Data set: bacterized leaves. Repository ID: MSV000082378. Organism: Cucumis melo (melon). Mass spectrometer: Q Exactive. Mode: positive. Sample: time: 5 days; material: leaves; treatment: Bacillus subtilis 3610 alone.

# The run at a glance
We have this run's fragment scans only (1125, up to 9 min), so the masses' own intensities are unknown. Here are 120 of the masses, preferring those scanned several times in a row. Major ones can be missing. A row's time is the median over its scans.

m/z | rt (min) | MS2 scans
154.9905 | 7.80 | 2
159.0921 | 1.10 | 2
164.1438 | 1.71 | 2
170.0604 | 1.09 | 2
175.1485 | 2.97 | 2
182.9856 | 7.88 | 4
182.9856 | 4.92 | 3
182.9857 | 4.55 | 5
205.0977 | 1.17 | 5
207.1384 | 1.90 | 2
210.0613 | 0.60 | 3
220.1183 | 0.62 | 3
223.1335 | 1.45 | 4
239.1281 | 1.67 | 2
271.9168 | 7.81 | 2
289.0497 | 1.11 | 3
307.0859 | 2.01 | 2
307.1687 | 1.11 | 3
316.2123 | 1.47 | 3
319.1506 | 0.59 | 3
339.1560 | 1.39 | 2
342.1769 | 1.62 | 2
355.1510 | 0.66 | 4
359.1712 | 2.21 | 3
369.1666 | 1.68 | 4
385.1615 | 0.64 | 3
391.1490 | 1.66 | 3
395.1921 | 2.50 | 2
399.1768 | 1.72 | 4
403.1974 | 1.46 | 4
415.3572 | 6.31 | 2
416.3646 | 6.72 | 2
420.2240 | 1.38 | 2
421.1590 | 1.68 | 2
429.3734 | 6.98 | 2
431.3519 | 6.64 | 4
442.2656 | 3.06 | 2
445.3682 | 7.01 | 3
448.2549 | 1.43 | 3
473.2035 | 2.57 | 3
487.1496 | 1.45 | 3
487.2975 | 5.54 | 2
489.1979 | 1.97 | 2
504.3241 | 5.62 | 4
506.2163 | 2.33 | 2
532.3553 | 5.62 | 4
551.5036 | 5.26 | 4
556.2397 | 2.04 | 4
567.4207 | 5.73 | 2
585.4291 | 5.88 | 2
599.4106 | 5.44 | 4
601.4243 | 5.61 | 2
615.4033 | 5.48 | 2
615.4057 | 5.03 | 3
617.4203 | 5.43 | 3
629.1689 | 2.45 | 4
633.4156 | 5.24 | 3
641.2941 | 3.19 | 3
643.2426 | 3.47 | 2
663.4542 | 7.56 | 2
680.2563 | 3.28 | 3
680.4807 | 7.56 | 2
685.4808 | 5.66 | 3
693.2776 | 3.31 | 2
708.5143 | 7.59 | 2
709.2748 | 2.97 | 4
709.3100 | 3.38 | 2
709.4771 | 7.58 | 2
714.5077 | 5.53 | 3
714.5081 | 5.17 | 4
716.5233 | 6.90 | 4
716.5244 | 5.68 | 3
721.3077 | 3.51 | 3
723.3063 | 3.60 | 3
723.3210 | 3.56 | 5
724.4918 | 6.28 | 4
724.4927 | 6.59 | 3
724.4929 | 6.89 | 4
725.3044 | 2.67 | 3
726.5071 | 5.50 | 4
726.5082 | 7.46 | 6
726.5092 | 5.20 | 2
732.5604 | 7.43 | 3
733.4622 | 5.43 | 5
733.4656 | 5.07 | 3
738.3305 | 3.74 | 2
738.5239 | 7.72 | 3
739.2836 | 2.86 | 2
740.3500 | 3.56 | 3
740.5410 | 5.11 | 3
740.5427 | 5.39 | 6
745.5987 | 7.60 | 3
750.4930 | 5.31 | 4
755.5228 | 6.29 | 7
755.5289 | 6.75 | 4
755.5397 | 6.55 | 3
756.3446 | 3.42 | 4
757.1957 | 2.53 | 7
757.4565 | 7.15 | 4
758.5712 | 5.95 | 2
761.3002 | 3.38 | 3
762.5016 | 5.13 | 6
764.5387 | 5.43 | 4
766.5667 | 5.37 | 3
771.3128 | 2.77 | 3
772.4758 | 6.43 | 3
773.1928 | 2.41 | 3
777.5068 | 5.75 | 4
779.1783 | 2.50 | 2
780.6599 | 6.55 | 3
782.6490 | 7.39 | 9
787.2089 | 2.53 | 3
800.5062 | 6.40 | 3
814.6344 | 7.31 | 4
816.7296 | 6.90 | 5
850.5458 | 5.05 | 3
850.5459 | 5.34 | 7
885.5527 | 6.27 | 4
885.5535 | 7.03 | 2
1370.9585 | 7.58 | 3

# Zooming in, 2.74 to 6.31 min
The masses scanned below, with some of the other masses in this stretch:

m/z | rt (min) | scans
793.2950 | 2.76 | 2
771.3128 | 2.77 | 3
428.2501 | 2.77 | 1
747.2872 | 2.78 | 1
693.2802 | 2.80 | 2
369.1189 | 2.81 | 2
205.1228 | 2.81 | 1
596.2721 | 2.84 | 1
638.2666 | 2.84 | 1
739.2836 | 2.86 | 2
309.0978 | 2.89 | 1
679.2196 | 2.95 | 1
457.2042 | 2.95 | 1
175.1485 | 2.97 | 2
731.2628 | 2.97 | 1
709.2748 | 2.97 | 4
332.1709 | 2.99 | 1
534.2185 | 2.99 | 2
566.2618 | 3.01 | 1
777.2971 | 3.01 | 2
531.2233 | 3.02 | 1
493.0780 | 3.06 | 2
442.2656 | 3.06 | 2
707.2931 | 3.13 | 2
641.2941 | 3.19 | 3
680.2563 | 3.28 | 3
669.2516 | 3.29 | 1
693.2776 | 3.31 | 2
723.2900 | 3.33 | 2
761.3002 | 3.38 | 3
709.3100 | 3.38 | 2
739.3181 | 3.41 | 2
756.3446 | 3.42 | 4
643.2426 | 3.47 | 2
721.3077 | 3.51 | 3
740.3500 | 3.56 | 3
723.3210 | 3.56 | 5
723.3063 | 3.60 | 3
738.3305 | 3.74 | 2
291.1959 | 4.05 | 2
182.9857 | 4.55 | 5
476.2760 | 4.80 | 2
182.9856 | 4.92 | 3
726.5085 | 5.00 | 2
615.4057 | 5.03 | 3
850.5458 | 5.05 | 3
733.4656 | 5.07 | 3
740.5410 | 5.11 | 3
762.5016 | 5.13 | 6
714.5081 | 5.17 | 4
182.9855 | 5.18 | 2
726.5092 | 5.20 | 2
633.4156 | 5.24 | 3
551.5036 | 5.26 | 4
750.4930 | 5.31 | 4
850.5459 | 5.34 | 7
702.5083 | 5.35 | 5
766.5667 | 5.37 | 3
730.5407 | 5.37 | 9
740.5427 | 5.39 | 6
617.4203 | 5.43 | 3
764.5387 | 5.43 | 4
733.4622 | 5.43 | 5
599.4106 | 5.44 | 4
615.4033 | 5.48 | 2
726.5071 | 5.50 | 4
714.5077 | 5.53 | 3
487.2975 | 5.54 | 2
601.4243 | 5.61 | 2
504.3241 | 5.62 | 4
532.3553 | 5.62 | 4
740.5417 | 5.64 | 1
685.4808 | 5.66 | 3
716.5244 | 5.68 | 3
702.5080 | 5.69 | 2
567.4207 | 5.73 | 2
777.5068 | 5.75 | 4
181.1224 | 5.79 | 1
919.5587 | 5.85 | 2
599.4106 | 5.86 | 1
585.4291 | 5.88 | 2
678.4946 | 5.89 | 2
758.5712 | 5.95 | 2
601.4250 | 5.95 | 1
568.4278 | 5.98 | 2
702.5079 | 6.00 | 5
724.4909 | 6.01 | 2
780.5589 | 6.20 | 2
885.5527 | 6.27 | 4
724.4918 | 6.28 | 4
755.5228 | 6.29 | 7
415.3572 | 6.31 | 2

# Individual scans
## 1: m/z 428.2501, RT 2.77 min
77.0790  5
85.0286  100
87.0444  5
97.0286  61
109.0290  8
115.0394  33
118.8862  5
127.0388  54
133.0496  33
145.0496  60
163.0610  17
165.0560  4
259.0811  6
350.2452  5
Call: Ion C18H38NO10+, likely [M+NH4]+ of C18H34O10; structure open. Confidence 1.00. Likely class: Fatty Acyls.

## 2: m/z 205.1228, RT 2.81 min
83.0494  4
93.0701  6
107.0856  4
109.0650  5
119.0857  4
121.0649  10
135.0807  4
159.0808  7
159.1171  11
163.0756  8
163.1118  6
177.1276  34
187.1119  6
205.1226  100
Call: The ion is C13H17O2+. Confidence 1.00.

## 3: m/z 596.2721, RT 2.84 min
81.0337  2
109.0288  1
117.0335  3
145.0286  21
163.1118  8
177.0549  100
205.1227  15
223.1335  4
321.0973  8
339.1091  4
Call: Ion C29H42NO12+, likely [M+NH4]+ of C29H38O12; structure open. Confidence 0.97.

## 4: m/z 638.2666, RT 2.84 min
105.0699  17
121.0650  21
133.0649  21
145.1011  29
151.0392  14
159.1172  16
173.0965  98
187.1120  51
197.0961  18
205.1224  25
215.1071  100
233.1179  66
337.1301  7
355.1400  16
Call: Ion C27H44NO16+; neutral C27H40O16, RDBE 8; structure open.

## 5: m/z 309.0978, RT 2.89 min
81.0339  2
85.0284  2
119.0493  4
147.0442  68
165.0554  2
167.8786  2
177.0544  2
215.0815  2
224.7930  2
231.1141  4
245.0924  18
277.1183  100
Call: Precursor loses C6H10O5 to 147.0442. The ion is C15H17O7+. Much of the strong signal is not assigned to this ion.

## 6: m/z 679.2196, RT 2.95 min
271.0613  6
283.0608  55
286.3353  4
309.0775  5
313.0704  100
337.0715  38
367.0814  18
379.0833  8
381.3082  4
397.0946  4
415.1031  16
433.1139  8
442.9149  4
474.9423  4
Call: Formula candidates: C39H35O11+, score 0.41. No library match.

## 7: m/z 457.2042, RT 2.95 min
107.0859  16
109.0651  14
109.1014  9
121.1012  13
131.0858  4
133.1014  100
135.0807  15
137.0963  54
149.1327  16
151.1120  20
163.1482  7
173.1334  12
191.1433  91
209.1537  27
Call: Low-mass fragments fit 151.1120 C10H15O+, 149.1327 C11H17+, 137.0963 C9H13O+, 133.1014 C10H13+, 107.0859 C8H11+. Formula candidates: C17H33N2O12+, score 0.22; C26H33O5S+, score 0.10. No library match.

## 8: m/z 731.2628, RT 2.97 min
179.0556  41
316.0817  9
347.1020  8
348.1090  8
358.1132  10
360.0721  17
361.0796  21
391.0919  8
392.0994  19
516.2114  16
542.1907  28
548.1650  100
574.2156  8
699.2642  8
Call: Formula candidates: C30H43N4O17+, score 0.08. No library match.

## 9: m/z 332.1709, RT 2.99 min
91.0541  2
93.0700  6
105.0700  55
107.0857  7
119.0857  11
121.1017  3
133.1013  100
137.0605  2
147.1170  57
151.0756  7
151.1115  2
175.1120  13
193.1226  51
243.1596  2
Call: C15H26NO7+ fits the precursor's mass; [M+NH4]+ of C15H22O7. Structure not assigned.

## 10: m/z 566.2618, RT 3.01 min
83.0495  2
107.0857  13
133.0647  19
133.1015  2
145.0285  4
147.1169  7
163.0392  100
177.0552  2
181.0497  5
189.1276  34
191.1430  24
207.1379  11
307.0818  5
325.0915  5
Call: Tentatively CC(=O)C=CC1=C(C)C(O)C(OC2OC(COC(=O)C=Cc3ccc(O)c(O)c3)C(O)C(O)C2O)CC1(C)C or a related isomer (C28H36O11, [M+NH4]+). Confidence 0.51.
Chance of each structure for C28H36O11 [M+NH4]+:
CC(=O)C=CC1=C(C)C(O)C(OC2OC(COC(=O)C=Cc3ccc(O)c(O)c3)C(O)C(O)C2O)CC1(C)C: 0.27
CC1=CC(=O)CC(C)(C)C1(O)C=CC(C)OC1OC(COC(=O)C=Cc2ccc(O)c(O)c2)C(O)C(O)C1O: 0.25
other: 0.48

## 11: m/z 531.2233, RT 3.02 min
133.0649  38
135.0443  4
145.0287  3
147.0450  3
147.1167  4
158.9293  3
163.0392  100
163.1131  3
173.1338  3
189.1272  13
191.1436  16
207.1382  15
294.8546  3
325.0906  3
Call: Comes out with scan 10, and together they fit one molecule, C28H36O11, as [M+NH4]+ there and [M+H-H2O]+ here. That would make the ion C28H35O10+.

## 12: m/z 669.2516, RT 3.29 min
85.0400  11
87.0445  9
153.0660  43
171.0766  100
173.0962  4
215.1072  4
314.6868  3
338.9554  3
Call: Low-mass fragments fit 171.0766 C7H11N2O3+, 153.0660 C7H9N2O2+, 87.0445 C4H7O2+, 85.0400 C3H5N2O+. Formula candidates: C30H41N2O15+, score 0.30. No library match.

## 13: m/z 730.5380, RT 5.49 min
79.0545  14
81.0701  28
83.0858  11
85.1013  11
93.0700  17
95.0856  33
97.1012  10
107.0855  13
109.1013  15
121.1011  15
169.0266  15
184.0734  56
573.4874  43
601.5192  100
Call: The ion is C40H77NO8P+. Confidence 0.95. Likely class: Glycerophospholipids.

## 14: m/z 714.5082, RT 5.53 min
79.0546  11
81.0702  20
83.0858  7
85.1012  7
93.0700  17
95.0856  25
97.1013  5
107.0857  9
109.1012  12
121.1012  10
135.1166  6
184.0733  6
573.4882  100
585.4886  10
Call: The ion is C39H73NO8P+. Confidence 1.00. Likely class: Glycerophospholipids.

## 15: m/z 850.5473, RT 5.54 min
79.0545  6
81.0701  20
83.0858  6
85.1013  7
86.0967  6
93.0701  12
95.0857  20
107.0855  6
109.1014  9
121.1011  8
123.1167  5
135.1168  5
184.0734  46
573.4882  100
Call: The ion is C43H81NO13P+. Confidence 0.99. Likely class: Glycerophospholipids.

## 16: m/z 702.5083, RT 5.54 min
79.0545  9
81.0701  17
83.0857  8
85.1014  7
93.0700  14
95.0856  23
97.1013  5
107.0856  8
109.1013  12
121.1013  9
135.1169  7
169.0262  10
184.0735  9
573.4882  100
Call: The ion is C38H73NO8P+. Confidence 0.99. Likely class: Glycerophospholipids.

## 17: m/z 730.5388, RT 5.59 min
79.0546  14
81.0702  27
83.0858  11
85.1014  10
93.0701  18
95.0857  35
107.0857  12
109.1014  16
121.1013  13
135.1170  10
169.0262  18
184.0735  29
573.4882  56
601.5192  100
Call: The ion is C40H77NO8P+. Confidence 0.95. Likely class: Glycerophospholipids.

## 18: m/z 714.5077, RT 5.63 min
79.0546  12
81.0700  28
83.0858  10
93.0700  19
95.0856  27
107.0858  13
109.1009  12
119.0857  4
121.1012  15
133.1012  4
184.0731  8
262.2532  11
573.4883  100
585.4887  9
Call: The ion is C39H73NO8P+. Confidence 1.00. Likely class: Glycerophospholipids.

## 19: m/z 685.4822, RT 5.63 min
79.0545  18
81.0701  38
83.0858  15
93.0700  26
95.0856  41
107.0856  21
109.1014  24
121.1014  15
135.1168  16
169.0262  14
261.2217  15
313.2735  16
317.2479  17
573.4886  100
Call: Ion C38H70O8P+, likely [M+H]+ of C38H69O8P; structure open. Confidence 1.00. Likely class: Glycerophospholipids.

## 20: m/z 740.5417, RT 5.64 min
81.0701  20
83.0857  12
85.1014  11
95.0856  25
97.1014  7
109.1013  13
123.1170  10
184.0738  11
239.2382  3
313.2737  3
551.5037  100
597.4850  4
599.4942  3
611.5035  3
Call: Fragments are those of a phosphatidylglycerol (or its isomer BMP). Mass fits PG 32:0, C38H75O10P, as [M+NH4]+. Sum composition; the individual chains are not resolved.

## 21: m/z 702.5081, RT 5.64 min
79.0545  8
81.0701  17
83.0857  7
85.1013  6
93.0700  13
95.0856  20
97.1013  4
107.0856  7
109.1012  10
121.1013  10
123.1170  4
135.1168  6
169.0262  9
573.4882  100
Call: The ion is C38H73NO8P+. Confidence 0.99. Likely class: Glycerophospholipids.

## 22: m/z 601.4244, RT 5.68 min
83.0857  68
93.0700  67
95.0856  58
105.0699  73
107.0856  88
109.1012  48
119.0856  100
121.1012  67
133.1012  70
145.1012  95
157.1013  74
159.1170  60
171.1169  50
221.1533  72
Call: The ion is C40H57O4+. Confidence 0.98. Likely class: Prenol lipids.

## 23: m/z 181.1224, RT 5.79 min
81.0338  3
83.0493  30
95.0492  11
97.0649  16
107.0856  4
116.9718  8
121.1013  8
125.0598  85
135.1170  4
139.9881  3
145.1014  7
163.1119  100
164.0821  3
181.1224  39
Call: The ion is C11H17O2+. Confidence 1.00.

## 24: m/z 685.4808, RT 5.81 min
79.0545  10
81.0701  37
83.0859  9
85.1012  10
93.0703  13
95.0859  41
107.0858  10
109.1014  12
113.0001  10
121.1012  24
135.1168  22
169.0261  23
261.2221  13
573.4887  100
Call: Ion C38H70O8P+, likely [M+H]+ of C38H69O8P; structure open. Confidence 0.99. Likely class: Glycerophospholipids.

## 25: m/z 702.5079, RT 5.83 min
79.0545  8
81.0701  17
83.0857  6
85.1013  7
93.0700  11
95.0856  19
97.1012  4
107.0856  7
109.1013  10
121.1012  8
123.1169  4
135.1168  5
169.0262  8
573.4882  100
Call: The ion is C38H73NO8P+. Confidence 0.99. Likely class: Glycerophospholipids.

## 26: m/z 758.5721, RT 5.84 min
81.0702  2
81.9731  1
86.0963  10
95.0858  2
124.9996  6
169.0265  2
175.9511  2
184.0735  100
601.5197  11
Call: PC 34:2, C42H80NO8P, [M+H]+; phosphatidylcholine by its class-specific fragments. Sum composition; the individual chains are not resolved.

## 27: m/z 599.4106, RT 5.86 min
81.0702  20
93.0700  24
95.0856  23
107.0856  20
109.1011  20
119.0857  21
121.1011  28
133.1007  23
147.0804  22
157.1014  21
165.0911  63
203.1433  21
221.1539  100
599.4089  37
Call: Best ion formula, uncertain: C40H55O4+. Confidence 0.81.

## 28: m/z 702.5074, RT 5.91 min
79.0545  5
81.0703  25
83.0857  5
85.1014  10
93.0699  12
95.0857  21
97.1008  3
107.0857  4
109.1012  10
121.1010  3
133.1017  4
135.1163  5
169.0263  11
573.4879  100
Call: The ion is C38H73NO8P+. Confidence 0.99.

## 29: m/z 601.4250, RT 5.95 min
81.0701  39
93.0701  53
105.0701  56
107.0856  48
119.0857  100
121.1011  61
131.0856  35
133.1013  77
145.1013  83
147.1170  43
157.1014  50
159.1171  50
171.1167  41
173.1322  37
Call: The ion is C40H57O4+. Confidence 1.00. Likely class: Prenol lipids.

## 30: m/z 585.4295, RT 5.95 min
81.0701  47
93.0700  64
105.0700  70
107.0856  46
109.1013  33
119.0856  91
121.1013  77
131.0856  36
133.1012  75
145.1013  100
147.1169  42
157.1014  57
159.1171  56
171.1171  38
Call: C40H56O3, [M+H]+: Antheraxanthin or an isomer (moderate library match). CC(C=CC=C(C)C=CC1=C(C)CC(O)CC1(C)C)=CC=CC=C(C)C=CC=C(C)C=CC12OC1(C)CC(O)CC2(C)C

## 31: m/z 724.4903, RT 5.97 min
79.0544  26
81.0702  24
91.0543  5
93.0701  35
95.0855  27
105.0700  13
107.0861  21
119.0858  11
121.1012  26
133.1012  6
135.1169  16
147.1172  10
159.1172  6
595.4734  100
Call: The ion is C38H72NNaO8P+. Another ion of the same compound would help confirm this. Confidence 0.95.

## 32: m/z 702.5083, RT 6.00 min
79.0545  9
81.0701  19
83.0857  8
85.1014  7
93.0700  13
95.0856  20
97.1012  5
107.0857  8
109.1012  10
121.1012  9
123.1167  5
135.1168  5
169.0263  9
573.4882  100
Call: The ion is C38H73NO8P+. Confidence 0.99. Likely class: Glycerophospholipids.

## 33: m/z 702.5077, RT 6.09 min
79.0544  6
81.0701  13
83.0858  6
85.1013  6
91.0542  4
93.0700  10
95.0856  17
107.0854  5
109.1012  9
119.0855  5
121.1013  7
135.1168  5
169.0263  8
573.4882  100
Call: The ion is C38H73NO8P+. Confidence 0.99. Likely class: Glycerophospholipids.

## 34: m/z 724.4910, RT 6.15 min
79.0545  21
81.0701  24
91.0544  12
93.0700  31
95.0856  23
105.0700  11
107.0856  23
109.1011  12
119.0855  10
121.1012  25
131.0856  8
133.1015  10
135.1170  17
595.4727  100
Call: The ion is C38H72NNaO8P+. Another ion of the same compound would help confirm this. Confidence 0.94.

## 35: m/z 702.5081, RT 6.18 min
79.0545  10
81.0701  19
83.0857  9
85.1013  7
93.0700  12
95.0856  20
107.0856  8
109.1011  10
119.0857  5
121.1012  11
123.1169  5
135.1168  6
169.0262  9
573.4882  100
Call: The ion is C38H73NO8P+. Confidence 0.99. Likely class: Glycerophospholipids.

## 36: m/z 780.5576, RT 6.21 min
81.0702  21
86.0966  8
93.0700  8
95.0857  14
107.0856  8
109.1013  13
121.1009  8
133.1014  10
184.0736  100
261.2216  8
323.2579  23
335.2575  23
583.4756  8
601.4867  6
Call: Level 3: PC 36:5 | C44H78NO8P | [M+H]+. Sum composition; the individual chains are not resolved.

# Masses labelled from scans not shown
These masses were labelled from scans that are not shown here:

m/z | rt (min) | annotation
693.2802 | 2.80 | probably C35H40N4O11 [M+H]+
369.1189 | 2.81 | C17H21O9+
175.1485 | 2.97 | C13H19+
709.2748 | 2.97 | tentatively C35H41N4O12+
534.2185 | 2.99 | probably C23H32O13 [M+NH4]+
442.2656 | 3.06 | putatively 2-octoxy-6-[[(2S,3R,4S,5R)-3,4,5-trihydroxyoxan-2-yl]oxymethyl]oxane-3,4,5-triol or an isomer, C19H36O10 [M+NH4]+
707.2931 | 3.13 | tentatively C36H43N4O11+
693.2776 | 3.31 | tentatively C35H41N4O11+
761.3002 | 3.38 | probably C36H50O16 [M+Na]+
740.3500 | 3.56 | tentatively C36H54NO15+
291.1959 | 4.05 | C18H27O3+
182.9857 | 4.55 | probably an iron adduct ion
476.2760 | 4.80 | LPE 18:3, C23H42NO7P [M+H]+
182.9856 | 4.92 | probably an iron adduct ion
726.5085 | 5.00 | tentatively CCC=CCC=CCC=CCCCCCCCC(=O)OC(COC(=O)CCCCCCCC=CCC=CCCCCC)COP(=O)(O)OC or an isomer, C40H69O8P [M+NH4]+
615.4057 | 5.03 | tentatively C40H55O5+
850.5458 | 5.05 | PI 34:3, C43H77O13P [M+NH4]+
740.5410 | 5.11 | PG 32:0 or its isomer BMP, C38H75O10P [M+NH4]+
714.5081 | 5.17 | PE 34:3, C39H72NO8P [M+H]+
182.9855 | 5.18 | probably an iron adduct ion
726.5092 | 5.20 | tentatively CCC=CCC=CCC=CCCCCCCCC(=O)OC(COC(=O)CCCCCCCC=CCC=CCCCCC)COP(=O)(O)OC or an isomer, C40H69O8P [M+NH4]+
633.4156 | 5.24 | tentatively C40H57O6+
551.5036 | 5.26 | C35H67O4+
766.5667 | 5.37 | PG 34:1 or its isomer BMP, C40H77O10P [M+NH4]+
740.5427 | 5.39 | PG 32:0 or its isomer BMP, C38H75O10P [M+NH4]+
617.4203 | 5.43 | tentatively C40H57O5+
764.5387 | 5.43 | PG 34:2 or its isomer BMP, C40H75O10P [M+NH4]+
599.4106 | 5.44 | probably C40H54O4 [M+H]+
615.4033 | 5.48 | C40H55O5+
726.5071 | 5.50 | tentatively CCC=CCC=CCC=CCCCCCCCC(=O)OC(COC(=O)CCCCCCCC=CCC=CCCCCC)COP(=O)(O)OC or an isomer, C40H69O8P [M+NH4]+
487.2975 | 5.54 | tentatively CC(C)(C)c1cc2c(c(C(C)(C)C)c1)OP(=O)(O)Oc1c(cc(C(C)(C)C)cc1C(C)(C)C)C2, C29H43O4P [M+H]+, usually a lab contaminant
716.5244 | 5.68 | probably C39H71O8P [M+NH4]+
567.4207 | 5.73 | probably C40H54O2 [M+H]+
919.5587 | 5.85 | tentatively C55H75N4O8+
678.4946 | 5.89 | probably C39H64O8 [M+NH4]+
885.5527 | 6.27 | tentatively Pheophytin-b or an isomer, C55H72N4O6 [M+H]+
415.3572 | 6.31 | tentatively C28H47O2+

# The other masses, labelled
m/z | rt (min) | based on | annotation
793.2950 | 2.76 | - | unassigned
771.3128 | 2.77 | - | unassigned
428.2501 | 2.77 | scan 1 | probably C18H34O10 [M+NH4]+
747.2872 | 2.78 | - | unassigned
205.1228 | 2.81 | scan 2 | C13H17O2+
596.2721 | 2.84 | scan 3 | probably C29H38O12 [M+NH4]+
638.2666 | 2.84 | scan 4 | C27H44NO16+
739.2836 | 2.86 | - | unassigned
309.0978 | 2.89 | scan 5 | probably C15H17O7+ (the spectrum may be mixed)
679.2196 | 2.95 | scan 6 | unassigned
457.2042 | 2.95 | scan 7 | unassigned
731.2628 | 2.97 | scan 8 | unassigned
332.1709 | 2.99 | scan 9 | probably C15H22O7 [M+NH4]+
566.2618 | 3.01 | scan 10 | tentatively CC(=O)C=CC1=C(C)C(O)C(OC2OC(COC(=O)C=Cc3ccc(O)c(O)c3)C(O)C(O)C2O)CC1(C)C or an isomer, C28H36O11 [M+NH4]+
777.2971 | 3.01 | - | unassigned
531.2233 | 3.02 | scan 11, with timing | probably [M+H-H2O]+ of the molecule that gives 566.2618 (C28H36O11)
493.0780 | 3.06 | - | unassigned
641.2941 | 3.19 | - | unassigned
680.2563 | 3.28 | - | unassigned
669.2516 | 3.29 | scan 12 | unassigned
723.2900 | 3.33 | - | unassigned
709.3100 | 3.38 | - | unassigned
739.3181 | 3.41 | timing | probably [M+H]+ of the molecule that gives 761.3002 (C36H50O16)
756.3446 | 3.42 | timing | probably [M+NH4]+ of the molecule that gives 761.3002 (C36H50O16)
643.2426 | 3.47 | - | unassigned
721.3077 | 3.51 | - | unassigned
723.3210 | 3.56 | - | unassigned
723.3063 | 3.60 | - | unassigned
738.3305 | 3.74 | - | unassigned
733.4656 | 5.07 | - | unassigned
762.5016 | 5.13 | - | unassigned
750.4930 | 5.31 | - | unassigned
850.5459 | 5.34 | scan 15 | C43H81NO13P+
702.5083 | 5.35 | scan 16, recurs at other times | C38H73NO8P+ (perhaps background, or a peak's tail)
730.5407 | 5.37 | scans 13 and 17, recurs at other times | C40H77NO8P+ (perhaps background, or a peak's tail)
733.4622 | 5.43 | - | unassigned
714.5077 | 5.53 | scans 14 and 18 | C39H73NO8P+
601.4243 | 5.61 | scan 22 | C40H57O4+
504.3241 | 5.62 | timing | probably [M+NH4]+ of the molecule that gives 487.2975 (C29H43O4P), usually a lab contaminant
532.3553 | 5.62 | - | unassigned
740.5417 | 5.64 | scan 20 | PG 32:0 or its isomer BMP, C38H75O10P [M+NH4]+
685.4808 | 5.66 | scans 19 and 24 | probably C38H69O8P [M+H]+
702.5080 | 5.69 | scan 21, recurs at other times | C38H73NO8P+ (perhaps background, or a peak's tail)
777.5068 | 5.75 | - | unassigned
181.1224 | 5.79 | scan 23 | C11H17O2+
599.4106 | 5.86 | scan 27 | tentatively C40H55O4+
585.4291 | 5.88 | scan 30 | tentatively Antheraxanthin or an isomer, C40H56O3 [M+H]+
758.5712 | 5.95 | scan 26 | PC 34:2, C42H80NO8P [M+H]+
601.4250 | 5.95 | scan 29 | C40H57O4+
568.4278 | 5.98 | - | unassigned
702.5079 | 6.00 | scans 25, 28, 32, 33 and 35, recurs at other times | C38H73NO8P+ (perhaps background, or a peak's tail)
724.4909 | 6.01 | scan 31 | probably C38H72NNaO8P+
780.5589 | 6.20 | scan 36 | PC 36:5, C44H78NO8P [M+H]+
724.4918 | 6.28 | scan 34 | probably C38H72NNaO8P+
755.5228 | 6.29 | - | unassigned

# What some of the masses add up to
- At 3.01 min, 2 masses probably come from one molecule, tentatively CC(=O)C=CC1=C(C)C(O)C(OC2OC(COC(=O)C=Cc3ccc(O)c(O)c3)C(O)C(O)C2O)CC1(C)C or an isomer (C28H36O11): 566.2618 [M+NH4]+ and 531.2233 [M+H-H2O]+.
- At 3.38 min, 3 masses probably come from one molecule, C36H50O16: 761.3002 [M+Na]+, 739.3181 [M+H]+ and 756.3446 [M+NH4]+.
- At 5.54 min, 2 masses probably come from one molecule, tentatively CC(C)(C)c1cc2c(c(C(C)(C)C)c1)OP(=O)(O)Oc1c(cc(C(C)(C)C)cc1C(C)(C)C)C2 (C29H43O4P), usually a lab contaminant: 487.2975 [M+H]+ and 504.3241 [M+NH4]+.